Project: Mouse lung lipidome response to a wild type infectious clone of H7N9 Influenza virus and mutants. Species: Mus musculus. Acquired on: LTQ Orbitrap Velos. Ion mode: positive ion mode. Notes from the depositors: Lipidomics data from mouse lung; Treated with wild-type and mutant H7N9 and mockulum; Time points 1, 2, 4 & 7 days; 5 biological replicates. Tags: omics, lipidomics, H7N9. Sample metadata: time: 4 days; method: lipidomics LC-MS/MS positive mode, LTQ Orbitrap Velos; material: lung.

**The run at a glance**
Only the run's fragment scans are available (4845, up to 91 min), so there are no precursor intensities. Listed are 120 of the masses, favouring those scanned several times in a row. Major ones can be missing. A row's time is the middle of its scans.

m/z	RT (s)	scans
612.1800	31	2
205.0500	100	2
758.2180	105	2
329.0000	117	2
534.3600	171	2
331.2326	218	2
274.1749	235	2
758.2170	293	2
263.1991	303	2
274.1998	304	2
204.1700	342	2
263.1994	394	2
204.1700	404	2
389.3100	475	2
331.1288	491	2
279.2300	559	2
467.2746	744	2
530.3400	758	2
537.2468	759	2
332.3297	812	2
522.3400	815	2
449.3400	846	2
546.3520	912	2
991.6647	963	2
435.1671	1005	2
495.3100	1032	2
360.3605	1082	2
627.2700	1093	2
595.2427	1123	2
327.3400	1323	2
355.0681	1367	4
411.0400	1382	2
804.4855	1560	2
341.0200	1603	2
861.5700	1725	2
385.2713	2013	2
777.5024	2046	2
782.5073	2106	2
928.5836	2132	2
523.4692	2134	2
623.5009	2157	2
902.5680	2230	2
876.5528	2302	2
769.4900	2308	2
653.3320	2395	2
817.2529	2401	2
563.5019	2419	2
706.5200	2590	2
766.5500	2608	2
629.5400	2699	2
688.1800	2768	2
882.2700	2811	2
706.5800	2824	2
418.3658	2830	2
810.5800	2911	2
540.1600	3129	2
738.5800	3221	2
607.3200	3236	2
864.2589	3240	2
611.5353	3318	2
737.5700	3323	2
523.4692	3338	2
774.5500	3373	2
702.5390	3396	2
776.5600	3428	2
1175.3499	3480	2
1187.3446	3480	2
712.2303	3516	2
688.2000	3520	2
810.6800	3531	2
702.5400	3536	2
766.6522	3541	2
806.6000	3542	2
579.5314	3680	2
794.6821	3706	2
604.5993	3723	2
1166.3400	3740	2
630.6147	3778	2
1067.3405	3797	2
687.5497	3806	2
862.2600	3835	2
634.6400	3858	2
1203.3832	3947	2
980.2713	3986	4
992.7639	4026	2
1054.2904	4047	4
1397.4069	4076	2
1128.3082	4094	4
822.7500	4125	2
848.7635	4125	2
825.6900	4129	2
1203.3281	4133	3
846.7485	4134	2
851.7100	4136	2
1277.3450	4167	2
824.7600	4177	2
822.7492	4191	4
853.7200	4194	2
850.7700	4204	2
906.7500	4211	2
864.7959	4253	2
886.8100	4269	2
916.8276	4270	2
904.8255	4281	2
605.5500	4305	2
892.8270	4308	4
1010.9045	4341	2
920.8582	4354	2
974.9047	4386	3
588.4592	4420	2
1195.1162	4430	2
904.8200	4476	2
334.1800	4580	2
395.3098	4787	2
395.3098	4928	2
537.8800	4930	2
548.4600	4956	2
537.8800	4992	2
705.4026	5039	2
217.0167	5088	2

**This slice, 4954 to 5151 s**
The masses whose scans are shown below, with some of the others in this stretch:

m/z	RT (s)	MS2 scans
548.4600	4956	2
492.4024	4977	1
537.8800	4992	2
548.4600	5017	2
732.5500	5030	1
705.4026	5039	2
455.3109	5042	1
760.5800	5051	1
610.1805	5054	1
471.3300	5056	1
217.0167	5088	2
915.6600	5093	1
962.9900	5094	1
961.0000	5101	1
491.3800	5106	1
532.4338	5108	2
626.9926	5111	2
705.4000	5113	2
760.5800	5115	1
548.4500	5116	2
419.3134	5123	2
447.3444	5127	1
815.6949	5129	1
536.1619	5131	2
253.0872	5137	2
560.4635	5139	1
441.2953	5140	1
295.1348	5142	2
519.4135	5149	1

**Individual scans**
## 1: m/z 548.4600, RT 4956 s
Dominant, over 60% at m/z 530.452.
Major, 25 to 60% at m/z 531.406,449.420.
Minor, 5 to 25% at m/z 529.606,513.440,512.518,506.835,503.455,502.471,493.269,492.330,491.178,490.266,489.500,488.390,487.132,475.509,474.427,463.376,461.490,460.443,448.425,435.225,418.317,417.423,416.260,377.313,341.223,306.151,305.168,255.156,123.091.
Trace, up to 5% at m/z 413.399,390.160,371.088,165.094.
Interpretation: Neutral losses: H2O to 530.452. Low-mass fragments fit 123.091 C7H11N2+.

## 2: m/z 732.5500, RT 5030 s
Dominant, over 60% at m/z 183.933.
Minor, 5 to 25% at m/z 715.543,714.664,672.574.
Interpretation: Ion formula probably C40H79NO8P+. Much of the strong signal is not assigned to this ion.

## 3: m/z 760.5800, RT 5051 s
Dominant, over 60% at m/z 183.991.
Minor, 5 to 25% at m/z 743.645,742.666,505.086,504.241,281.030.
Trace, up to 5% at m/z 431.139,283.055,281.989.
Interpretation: Composition C42H83NO8P+; not identified further. Likely class: Glycerophospholipids.
Peak formulas, by exact mass: 183.991 = C7H5O4P+•

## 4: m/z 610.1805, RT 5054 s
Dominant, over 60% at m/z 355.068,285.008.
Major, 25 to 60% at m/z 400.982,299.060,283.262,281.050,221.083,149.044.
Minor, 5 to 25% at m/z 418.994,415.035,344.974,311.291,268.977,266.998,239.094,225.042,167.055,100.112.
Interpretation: Low-mass fragments fit 149.044 C5H9O5+, 100.112 C6H14N+.

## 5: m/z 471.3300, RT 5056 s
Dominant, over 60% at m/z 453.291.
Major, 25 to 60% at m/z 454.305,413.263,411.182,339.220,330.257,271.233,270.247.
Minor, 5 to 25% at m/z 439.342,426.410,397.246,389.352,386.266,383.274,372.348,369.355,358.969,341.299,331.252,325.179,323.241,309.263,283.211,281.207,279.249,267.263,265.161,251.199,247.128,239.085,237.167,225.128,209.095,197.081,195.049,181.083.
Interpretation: Ion formula probably C27H43N4O3+.

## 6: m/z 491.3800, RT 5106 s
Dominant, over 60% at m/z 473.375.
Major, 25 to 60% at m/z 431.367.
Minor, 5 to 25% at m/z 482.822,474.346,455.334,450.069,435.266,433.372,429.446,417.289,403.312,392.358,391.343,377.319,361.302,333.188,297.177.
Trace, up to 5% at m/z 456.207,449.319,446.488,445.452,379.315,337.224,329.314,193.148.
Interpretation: Ion formula probably C29H51N2O4+. A better scan would help confirm this.

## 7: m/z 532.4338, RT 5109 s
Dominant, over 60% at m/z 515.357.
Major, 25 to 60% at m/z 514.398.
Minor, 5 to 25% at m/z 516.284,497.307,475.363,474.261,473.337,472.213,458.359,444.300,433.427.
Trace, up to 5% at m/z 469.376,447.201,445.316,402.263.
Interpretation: Ion formula probably C33H58NO4+. A better scan would help confirm this.

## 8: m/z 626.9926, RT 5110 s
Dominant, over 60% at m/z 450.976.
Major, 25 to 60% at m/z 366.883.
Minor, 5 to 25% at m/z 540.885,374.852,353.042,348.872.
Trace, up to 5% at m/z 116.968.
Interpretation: Likely inorganic or metal-containing ion.

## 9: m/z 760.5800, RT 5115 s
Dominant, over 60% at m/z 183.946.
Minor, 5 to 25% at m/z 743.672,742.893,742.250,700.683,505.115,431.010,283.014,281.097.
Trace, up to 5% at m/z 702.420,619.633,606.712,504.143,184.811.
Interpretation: Ion formula probably C42H83NO8P+. A better scan would help confirm this. Much of the strong signal is not assigned to this ion.

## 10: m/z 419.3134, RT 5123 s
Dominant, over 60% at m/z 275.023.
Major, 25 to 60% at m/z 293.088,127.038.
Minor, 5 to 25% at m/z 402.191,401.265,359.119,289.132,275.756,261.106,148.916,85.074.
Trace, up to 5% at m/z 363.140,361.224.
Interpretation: Ion formula probably C26H43O4+. A better scan would help confirm this. Much of the strong signal is not assigned to this ion.

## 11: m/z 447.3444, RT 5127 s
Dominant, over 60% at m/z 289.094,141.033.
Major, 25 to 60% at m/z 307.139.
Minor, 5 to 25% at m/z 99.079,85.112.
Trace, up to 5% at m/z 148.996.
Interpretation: Ion formula probably C28H47O4+. Much of the strong signal is not assigned to this ion.

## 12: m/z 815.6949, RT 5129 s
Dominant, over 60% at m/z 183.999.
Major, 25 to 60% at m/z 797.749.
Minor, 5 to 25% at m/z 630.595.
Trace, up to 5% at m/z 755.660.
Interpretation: Ion formula probably C47H96N2O6P+. A better scan would help confirm this.
Peak formulas, by exact mass: 630.595 = C38H81NO3P+ (C9H15NO3 lost); 183.999 = C3H7NO6P+

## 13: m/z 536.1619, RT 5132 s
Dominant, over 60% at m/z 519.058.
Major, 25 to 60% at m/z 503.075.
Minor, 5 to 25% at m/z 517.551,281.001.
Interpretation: Likely siloxane background ion. A better scan would help confirm this.

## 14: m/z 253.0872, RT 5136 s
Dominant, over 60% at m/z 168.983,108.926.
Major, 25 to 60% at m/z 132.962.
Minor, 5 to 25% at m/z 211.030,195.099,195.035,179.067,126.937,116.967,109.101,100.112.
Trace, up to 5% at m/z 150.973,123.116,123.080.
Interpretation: Low-mass fragments fit 109.101 C8H13+.

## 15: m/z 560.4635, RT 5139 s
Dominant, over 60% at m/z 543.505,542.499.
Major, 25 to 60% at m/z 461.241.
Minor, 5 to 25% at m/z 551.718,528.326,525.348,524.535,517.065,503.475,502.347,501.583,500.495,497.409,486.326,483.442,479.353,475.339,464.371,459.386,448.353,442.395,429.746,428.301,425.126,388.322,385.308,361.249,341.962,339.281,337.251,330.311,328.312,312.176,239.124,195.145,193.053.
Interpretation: Ion formula probably C35H62NO4+. A better scan would help confirm this. Much of the strong signal is not assigned to this ion.

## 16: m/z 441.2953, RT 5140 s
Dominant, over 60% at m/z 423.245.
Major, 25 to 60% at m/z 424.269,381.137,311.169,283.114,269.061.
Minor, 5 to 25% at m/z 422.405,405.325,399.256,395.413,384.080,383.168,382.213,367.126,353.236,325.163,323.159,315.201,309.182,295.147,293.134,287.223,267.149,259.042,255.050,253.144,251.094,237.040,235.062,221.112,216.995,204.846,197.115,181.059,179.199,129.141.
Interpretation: Ion formula probably C26H42NaO4+. Another ion of the same compound would help confirm this. Much of the strong signal is not assigned to this ion.

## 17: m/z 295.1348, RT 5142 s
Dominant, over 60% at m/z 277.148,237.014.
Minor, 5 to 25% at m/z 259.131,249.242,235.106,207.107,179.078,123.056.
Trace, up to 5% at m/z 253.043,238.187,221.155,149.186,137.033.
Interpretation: Likely siloxane background ion. A better scan would help confirm this.

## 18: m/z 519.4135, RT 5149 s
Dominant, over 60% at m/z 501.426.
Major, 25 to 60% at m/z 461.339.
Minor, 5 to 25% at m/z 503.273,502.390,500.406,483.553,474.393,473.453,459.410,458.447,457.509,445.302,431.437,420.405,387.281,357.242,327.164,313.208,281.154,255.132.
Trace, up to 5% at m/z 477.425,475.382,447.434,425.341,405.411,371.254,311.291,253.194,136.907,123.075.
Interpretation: Ion formula probably C31H55N2O4+. A better scan would help confirm this.

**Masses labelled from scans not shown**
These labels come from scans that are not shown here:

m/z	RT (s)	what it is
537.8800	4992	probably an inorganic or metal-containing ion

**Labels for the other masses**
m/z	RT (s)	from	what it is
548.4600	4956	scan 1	unlabelled
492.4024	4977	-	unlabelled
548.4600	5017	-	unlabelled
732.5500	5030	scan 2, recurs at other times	tentatively C40H79NO8P+ (the spectrum may be mixed) (perhaps background, or a peak's tail)
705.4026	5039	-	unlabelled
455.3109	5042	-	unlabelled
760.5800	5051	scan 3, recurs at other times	C42H83NO8P+ (perhaps background, or a peak's tail)
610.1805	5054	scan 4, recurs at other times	unlabelled (perhaps background, or a peak's tail)
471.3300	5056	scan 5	tentatively C27H43N4O3+
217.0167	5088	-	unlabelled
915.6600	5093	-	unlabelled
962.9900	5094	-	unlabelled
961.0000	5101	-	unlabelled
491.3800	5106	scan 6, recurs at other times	tentatively C29H51N2O4+ (perhaps background, or a peak's tail)
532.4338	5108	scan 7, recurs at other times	tentatively C33H58NO4+ (perhaps background, or a peak's tail)
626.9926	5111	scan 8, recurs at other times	probably an inorganic or metal-containing ion (perhaps background, or a peak's tail)
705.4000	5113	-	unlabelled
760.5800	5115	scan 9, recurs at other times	tentatively C42H83NO8P+ (the spectrum may be mixed) (perhaps background, or a peak's tail)
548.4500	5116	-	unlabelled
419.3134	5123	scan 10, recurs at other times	tentatively C26H43O4+ (the spectrum may be mixed) (perhaps background, or a peak's tail)
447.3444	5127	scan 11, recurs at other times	tentatively C28H47O4+ (the spectrum may be mixed) (perhaps background, or a peak's tail)
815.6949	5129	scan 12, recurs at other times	tentatively C47H96N2O6P+ (perhaps background, or a peak's tail)
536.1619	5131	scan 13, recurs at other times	probably a siloxane background ion (perhaps background, or a peak's tail)
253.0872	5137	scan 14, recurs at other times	unlabelled (perhaps background, or a peak's tail)
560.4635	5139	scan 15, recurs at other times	tentatively C35H62NO4+ (the spectrum may be mixed) (perhaps background, or a peak's tail)
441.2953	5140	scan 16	tentatively C26H42NaO4+ (the spectrum may be mixed)
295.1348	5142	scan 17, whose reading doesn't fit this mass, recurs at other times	unlabelled (perhaps background, or a peak's tail)
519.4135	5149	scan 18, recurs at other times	tentatively C31H55N2O4+ (perhaps background, or a peak's tail)